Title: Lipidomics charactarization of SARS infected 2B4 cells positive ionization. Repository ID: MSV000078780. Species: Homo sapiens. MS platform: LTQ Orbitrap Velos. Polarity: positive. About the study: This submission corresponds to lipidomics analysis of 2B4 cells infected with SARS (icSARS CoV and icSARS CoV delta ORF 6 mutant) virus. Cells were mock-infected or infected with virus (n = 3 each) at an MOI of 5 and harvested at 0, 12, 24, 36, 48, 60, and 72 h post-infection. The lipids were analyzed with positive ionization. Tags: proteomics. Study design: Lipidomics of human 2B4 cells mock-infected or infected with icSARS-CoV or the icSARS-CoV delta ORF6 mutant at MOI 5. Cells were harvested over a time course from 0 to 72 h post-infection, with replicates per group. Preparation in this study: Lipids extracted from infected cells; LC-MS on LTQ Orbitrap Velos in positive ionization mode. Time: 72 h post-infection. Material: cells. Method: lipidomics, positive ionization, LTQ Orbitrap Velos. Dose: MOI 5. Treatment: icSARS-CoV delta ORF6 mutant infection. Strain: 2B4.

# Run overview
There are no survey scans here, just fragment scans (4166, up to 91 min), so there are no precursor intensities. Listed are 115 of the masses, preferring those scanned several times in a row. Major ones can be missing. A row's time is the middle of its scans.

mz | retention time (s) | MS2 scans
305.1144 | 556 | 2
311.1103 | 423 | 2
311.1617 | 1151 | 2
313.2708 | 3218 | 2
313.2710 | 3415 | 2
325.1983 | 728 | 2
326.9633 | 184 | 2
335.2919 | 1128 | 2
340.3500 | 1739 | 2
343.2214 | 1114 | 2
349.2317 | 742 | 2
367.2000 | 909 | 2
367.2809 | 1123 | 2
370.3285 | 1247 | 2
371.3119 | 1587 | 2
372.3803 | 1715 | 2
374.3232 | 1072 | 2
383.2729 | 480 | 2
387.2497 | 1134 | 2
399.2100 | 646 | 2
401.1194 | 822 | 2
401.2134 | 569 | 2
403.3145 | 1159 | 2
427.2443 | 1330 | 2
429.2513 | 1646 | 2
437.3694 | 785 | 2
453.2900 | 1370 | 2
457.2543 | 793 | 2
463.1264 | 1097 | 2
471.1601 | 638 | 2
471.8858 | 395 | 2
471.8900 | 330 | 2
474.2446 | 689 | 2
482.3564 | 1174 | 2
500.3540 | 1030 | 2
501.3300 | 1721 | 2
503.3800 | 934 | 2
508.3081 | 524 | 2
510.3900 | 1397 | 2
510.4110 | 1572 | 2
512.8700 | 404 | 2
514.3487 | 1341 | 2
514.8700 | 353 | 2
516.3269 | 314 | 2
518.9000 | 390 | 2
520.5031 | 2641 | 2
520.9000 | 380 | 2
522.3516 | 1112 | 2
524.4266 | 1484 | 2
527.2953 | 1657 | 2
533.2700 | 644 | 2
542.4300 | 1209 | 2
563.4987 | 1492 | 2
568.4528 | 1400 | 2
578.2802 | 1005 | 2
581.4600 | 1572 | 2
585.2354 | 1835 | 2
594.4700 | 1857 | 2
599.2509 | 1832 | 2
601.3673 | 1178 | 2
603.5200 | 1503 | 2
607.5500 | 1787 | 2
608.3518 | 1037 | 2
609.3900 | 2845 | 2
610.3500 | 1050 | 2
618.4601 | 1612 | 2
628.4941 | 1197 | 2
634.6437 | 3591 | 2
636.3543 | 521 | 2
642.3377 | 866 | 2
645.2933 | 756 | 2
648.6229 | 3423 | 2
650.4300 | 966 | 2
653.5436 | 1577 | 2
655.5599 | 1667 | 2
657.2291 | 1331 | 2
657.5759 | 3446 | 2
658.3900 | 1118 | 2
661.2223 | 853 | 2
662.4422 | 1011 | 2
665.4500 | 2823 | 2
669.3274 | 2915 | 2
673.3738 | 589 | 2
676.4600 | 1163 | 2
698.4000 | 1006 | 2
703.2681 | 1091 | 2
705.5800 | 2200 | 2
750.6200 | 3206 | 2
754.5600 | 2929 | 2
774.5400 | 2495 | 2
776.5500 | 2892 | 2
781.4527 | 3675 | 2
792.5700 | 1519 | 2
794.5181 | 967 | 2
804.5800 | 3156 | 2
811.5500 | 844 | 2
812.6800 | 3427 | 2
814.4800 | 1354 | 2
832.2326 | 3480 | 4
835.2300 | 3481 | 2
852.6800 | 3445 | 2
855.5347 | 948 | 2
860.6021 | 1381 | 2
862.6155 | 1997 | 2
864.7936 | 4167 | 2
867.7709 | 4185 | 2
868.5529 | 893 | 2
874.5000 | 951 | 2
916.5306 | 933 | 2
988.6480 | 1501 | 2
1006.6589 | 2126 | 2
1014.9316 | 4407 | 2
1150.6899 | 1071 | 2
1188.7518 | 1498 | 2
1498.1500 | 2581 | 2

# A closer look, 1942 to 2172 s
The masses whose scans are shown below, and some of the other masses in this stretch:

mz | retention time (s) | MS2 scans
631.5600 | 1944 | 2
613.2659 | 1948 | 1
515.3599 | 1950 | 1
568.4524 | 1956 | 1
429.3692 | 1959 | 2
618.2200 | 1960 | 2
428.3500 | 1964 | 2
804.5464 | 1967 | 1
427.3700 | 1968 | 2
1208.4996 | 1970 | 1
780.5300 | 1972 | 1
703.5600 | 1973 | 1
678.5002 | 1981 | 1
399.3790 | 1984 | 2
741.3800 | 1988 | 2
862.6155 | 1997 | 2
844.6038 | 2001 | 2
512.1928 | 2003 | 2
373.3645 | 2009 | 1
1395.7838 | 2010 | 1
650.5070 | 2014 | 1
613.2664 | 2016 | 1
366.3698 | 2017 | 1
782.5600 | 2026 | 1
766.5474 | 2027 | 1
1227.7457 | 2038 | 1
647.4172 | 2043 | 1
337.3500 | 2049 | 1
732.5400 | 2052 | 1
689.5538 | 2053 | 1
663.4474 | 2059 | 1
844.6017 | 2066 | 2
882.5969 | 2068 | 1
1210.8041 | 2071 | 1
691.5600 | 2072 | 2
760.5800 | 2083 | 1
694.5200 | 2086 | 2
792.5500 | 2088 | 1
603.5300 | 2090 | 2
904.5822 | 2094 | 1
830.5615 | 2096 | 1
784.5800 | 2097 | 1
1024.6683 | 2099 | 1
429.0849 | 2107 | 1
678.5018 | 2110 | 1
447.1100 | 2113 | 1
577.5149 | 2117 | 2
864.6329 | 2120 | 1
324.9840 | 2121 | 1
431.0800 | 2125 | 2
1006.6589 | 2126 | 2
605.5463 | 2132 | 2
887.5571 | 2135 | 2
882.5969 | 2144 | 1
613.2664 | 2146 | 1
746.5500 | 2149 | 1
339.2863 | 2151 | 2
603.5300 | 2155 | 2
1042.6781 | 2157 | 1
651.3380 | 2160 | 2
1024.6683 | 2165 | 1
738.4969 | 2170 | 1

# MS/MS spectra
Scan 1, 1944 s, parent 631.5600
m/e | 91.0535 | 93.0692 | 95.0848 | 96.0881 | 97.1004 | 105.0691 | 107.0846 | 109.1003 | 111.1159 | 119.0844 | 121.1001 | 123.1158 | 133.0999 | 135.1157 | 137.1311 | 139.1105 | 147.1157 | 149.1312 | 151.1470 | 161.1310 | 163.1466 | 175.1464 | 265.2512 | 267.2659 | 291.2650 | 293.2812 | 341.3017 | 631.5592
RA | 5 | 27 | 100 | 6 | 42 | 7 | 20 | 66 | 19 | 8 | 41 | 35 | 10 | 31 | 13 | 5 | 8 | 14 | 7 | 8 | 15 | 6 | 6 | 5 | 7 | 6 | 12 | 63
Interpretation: Ion formula probably C41H75O4+.
Assigned peaks: 91.0535: C7H7+; 93.0692: C7H9+; 95.0848: C7H11+; 97.1004: C7H13+; 105.0691: C8H9+; 107.0846: C8H11+; 109.1003: C8H13+; 111.1159: C8H15+; 119.0844: C9H11+; 121.1001: C9H13+; 123.1158: C9H15+; 133.0999: C10H13+; 135.1157: C10H15+; 137.1311: C10H17+; 139.1105: C9H15O+; 147.1157: C11H15+; 149.1312: C11H17+; 151.1470: C11H19+; 161.1310: C12H17+; 163.1466: C12H19+; 175.1464: C13H19+; 265.2512: C18H33O+; 267.2659: C18H35O+; 291.2650: C20H35O+; 293.2812: C20H37O+; 341.3017: C21H41O3+; 631.5592: precursor

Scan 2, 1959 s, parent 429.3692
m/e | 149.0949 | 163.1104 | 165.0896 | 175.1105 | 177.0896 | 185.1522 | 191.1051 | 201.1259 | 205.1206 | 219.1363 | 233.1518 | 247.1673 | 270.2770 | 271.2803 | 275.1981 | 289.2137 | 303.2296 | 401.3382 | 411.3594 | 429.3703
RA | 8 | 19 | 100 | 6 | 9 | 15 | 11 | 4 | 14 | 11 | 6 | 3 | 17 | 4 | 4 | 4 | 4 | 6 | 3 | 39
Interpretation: Ion formula C29H49O2+; adduct and structure open. (p = 0.99).
Assigned peaks: 149.0949: C10H13O+; 163.1104: C11H15O+; 165.0896: C10H13O2+; 175.1105: C12H15O+; 177.0896: C11H13O2+; 185.1522: C11H21O2+; 191.1051: C12H15O2+; 201.1259: C14H17O+; 205.1206: C13H17O2+; 219.1363: C14H19O2+; 233.1518: C15H21O2+; 275.1981: C18H27O2+; 401.3382: C27H45O2+ loss of C2H4; 429.3703: precursor

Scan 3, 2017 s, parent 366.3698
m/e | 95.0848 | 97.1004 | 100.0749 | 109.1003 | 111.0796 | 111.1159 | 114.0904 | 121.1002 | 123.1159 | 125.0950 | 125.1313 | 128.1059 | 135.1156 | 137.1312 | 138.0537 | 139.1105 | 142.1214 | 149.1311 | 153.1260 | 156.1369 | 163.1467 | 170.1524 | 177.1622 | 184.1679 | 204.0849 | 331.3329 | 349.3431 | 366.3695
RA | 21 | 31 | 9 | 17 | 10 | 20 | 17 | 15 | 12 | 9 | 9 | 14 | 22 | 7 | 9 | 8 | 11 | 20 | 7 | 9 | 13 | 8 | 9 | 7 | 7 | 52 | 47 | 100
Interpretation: C24H48NO+; most likely C24H47NO as [M+H]+. No structure assigned. (p = 0.98). Class: Fatty Acyls.
Assigned peaks: 95.0848: C7H11+; 97.1004: C7H13+; 100.0749: C5H10NO+; 109.1003: C8H13+; 111.0796: C7H11O+; 111.1159: C8H15+; 114.0904: C6H12NO+; 121.1002: C9H13+; 123.1159: C9H15+; 125.0950: C8H13O+; 125.1313: C9H17+; 128.1059: C7H14NO+; 135.1156: C10H15+; 137.1312: C10H17+; 139.1105: C9H15O+; 142.1214: C8H16NO+; 149.1311: C11H17+; 153.1260: C10H17O+; 156.1369: C9H18NO+; 163.1467: C12H19+; 170.1524: C10H20NO+; 177.1622: C13H21+; 184.1679: C11H22NO+; 331.3329: C24H43+ loss of H2O + NH3; 349.3431: C24H45O+ loss of NH3; 366.3695: precursor

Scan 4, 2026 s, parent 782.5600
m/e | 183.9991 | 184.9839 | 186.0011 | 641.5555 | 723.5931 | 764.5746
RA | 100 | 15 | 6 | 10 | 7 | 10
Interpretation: Ion formula C42H82NNaO8P+; adduct and structure open. Another ion of the same compound would help confirm this. (p = 0.94).
Assigned peaks: 641.5555: C37H79NaO4P+

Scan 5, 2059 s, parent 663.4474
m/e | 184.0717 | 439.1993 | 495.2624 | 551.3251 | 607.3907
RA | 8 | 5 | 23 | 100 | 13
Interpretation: Formula C42H63O4P, ion [M+H]+. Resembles Tris(2,4-di-tert-butylphenyl)phosphate (CC(C)(C)c1ccc(OP(=O)(Oc2ccc(C(C)(C)C)cc2C(C)(C)C)Oc2ccc(C(C)(C)C)cc2C(C)(C)C)c(C(C)(C)C)c1) but not peak for peak; possibly an isomer. Compound class: Organic acids and derivatives / Organic phosphoric acids and derivatives.
Assigned peaks: 439.1993: C26H32O4P+; 495.2624: C30H40O4P+; 551.3251: C34H48O4P+

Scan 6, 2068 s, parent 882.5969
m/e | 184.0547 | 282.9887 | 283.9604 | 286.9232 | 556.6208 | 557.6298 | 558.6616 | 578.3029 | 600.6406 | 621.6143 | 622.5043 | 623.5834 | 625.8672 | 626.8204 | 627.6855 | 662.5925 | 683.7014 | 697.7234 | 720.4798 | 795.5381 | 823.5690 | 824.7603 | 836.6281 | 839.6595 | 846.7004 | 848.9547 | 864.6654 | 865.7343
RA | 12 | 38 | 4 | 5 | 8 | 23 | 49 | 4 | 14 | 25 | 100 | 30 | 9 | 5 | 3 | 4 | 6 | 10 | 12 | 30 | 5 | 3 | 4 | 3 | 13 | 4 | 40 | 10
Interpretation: Ion formula probably C45H89NO13P+. Another ion of the same compound would help confirm this.

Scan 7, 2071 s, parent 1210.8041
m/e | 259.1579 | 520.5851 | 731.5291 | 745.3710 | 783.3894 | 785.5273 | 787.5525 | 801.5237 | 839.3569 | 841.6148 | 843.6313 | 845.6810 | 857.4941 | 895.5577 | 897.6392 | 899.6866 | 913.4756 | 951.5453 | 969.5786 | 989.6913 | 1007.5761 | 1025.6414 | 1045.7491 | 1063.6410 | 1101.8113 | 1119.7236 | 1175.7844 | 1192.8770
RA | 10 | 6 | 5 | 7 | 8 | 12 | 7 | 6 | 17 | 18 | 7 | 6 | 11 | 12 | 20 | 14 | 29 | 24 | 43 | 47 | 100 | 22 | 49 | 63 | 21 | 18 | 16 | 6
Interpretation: Ion formula probably C61H109N11NaO12+. (p = 0.65).
Ranked candidates for C61H109N11O12 [M+Na]+: Cyclosporin B, CC=CCC(C)C(O)C1C(=O)NC(C)C(=O)N(C)CC(=O)N(C)C(CC(C)C)C(=O)NC(C(C)C)C(=O)N(C)C(CC(C)C)C(=O)NC(C)C(=O)NC(C)C(=O)N(C)C(CC(C)C)C(=O)N(C)C(CC(C)C)C(=O)N(C)C(C(C)C)C(=O)N1C, p=7%; Cyclosporin E, CC=CCC(C)C(O)C1C(=O)NC(CC)C(=O)N(C)CC(=O)N(C)C(CC(C)C)C(=O)NC(C(C)C)C(=O)N(C)C(CC(C)C)C(=O)NC(C)C(=O)NC(C)C(=O)N(C)C(CC(C)C)C(=O)N(C)C(CC(C)C)C(=O)NC(C(C)C)C(=O)N1C, p=6%; cyclosporin A metabolite M21, CC=CCC(C)C(O)C1C(=O)NC(CC)C(=O)N(C)CC(=O)NC(CC(C)C)C(=O)NC(C(C)C)C(=O)N(C)C(CC(C)C)C(=O)NC(C)C(=O)NC(C)C(=O)N(C)C(CC(C)C)C(=O)N(C)C(CC(C)C)C(=O)N(C)C(C(C)C)C(=O)N1C, p=4%; not listed, p=83%
Assigned peaks: 783.3894: C31H56N10NaO12+; 951.5453: C47H76N8NaO11+; 969.5786: C49H82N6NaO12+

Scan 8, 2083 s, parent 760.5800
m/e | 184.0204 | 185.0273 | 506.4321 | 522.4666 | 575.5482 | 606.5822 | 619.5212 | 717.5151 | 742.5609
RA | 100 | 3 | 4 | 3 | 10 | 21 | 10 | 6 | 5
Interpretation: Ion formula probably C42H83NO8P+. This scan alone may not settle the call.

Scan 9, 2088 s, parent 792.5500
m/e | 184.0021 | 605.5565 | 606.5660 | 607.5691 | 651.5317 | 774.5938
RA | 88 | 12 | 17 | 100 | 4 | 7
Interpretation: Ion formula probably C45H79NO8P+. This scan alone may not settle the call.

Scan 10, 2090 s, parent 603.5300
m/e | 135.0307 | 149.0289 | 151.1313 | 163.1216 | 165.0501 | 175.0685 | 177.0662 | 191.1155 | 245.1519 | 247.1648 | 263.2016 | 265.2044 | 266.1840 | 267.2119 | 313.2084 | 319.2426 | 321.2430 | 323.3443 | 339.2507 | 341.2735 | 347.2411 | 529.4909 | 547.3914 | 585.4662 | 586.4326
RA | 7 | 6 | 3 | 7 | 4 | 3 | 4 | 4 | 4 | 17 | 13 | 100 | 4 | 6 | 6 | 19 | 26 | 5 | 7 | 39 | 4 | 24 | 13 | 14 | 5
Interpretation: Ion formula C39H71O4+; adduct and structure open. This scan alone may not settle the call.

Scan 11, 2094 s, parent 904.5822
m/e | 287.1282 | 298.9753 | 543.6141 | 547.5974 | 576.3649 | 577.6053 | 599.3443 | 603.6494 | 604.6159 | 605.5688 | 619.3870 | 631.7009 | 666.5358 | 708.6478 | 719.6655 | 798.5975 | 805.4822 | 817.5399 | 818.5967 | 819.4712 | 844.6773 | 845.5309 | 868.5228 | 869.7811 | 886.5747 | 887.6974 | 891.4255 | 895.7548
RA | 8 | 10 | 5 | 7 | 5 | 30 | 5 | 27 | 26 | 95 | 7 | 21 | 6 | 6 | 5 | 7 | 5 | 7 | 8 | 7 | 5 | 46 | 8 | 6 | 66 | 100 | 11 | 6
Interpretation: Ion formula probably C47H87NO13P+. This scan alone may not settle the call.

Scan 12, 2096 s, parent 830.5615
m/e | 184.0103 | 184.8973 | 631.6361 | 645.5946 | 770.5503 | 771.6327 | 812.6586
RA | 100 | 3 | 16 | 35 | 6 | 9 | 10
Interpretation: Ion formula probably C48H81NO8P+.

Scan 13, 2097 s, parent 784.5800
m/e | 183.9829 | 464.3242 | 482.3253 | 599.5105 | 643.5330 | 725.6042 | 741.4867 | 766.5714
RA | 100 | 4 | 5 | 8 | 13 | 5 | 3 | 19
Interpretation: Ion formula probably C44H83NO8P+. This scan alone may not settle the call. Much of the strong signal is not assigned to this ion.

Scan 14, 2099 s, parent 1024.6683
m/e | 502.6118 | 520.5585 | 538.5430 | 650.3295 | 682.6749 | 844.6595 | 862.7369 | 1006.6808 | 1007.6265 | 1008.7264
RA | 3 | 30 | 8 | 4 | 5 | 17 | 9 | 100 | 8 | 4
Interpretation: Ion formula probably C52H98NO18+. This scan alone may not settle the call. Much of the strong signal is not assigned to this ion.

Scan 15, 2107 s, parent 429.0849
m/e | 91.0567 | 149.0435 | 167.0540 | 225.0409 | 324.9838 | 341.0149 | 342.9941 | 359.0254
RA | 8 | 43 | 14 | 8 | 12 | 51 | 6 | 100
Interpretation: Likely siloxane background ion. (p = 0.95)

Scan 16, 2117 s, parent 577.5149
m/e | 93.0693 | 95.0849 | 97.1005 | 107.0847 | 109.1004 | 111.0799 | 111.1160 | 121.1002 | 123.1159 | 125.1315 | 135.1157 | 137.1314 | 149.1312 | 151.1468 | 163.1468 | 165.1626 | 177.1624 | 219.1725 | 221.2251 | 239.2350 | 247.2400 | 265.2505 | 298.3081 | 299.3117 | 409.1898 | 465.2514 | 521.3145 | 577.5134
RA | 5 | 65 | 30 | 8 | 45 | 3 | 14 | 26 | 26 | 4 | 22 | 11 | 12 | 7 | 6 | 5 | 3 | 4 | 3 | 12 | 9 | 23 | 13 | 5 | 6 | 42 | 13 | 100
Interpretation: C37H69O4+; most likely C37H70O5 as [M+H-H2O]+. No structure assigned. (p = 0.93). Class: Glycerolipids.
Assigned peaks: 93.0693: C7H9+; 95.0849: C7H11+; 97.1005: C7H13+; 107.0847: C8H11+; 109.1004: C8H13+; 111.0799: C7H11O+; 111.1160: C8H15+; 121.1002: C9H13+; 123.1159: C9H15+; 125.1315: C9H17+; 135.1157: C10H15+; 137.1314: C10H17+; 149.1312: C11H17+; 151.1468: C11H19+; 163.1468: C12H19+; 165.1626: C12H21+; 177.1624: C13H21+; 219.1725: C15H23O+; 221.2251: C16H29+; 239.2350: C16H31O+; 247.2400: C18H31+; 265.2505: C18H33O+; 577.5134: precursor

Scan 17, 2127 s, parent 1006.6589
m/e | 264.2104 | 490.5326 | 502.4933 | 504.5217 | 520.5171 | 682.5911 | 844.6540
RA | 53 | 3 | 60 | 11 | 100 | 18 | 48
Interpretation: Ion formula C52H96NO17+; adduct and structure open. This scan alone may not settle the call.

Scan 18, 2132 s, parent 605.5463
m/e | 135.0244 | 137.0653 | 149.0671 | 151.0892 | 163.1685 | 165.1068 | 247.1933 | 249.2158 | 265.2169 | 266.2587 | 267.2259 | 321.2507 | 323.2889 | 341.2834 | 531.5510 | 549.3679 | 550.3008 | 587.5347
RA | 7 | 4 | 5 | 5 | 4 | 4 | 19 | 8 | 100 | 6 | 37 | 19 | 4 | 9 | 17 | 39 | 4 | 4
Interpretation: Ion formula probably C39H73O4+. This scan alone may not settle the call.

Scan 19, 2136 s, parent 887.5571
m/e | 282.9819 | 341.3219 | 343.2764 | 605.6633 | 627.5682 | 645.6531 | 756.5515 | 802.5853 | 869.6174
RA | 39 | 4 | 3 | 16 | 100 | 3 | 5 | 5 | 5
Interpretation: C45H85NaO13P+; most likely C45H85O13P as [M+Na]+. No structure assigned. (p = 0.93). Class: Glycerophospholipids. This scan alone may not settle the call.
Assigned peaks: 627.5682: C42H75O3+

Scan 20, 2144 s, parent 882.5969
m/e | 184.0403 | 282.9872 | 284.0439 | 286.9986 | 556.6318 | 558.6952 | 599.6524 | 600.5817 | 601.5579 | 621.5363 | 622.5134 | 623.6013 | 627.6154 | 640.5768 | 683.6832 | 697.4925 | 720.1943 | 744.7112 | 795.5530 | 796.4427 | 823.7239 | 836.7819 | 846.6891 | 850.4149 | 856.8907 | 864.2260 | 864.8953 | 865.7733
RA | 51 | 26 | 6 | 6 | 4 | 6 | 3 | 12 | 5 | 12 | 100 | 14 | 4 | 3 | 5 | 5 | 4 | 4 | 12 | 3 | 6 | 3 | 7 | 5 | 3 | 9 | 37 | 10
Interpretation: Ion formula probably C52H85NO8P+. This scan alone may not settle the call.

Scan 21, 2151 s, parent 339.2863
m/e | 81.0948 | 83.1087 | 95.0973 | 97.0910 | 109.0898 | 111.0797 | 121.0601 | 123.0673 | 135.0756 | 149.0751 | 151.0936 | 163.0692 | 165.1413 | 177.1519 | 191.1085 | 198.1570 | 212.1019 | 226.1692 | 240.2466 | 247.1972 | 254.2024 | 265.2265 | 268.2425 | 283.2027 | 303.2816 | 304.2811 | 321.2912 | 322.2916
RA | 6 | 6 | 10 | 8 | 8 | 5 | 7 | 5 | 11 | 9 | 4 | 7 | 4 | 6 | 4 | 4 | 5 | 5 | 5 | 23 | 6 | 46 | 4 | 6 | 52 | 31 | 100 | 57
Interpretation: Ion formula C21H39O3+; adduct and structure open. This scan alone may not settle the call. Much of the strong signal is not assigned to this ion.

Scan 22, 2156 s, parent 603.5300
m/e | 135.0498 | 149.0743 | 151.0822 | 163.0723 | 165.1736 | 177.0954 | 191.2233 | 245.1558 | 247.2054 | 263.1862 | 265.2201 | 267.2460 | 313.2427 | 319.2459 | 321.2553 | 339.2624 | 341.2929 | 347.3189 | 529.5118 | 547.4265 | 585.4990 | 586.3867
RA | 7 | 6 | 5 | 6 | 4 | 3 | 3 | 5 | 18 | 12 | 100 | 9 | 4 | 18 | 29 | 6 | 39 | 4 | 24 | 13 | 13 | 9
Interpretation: Ion formula probably C39H71O4+.

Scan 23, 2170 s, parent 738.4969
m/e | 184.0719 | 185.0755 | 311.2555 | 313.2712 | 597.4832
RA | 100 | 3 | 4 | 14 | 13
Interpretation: Ion formula C41H73NO8P+; adduct and structure open. (p = 0.99).
Assigned peaks: 184.0719: C5H15NO4P+; 311.2555: C19H35O3+; 313.2712: C19H37O3+; 597.4832: C39H65O4+

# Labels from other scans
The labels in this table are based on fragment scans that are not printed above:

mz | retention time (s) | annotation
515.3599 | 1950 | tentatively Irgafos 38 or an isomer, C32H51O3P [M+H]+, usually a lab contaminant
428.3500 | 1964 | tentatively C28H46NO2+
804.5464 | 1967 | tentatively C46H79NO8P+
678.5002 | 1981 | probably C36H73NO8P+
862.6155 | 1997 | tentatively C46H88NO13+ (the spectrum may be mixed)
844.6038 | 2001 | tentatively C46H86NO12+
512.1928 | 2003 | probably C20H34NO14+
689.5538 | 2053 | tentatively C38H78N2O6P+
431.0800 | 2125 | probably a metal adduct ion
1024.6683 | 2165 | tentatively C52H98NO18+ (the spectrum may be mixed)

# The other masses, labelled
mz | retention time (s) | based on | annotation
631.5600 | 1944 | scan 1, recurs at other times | tentatively C41H75O4+ (perhaps background, or a peak's tail)
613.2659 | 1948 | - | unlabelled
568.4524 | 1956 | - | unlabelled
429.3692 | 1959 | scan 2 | C29H49O2+
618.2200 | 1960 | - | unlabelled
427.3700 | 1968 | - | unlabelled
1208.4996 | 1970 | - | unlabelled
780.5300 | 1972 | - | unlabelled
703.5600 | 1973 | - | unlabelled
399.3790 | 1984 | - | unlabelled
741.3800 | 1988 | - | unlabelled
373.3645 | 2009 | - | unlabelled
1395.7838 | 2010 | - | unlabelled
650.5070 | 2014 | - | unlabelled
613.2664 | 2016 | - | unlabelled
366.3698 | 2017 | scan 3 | probably C24H47NO [M+H]+
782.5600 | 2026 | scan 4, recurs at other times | probably C42H82NNaO8P+ (perhaps background, or a peak's tail)
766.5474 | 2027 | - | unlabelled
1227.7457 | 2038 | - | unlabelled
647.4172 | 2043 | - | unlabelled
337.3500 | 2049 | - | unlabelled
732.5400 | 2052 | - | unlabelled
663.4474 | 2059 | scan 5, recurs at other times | tentatively Tris(2,4-di-tert-butylphenyl)phosphate or an isomer, C42H63O4P [M+H]+, usually a lab contaminant (perhaps background, or a peak's tail)
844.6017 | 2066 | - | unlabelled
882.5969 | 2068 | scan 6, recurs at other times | tentatively C45H89NO13P+ (perhaps background, or a peak's tail)
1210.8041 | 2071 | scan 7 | tentatively C61H109N11NaO12+
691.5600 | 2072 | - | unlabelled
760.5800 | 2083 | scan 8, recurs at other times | tentatively C42H83NO8P+ (perhaps background, or a peak's tail)
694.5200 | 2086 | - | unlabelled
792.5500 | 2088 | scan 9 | tentatively C45H79NO8P+
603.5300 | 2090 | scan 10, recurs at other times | probably C39H71O4+ (perhaps background, or a peak's tail)
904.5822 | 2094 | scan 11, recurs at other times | tentatively C47H87NO13P+ (perhaps background, or a peak's tail)
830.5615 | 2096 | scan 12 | tentatively C48H81NO8P+
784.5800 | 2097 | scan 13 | tentatively C44H83NO8P+ (the spectrum may be mixed)
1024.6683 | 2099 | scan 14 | tentatively C52H98NO18+ (the spectrum may be mixed)
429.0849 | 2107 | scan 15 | probably a siloxane background ion
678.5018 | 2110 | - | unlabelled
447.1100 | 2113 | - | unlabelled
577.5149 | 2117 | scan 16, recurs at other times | probably C37H70O5 [M+H-H2O]+ (perhaps background, or a peak's tail)
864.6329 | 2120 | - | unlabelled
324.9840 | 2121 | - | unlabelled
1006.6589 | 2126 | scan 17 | probably C52H96NO17+
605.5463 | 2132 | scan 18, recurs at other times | tentatively C39H73O4+ (perhaps background, or a peak's tail)
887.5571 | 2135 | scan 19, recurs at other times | probably C45H85O13P [M+Na]+ (perhaps background, or a peak's tail)
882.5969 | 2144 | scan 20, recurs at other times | tentatively C52H85NO8P+ (perhaps background, or a peak's tail)
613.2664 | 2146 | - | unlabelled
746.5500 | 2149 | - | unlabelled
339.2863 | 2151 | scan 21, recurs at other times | probably C21H39O3+ (the spectrum may be mixed) (perhaps background, or a peak's tail)
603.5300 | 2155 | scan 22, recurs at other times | tentatively C39H71O4+ (perhaps background, or a peak's tail)
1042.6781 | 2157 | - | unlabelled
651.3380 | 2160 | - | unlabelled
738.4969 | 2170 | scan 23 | C41H73NO8P+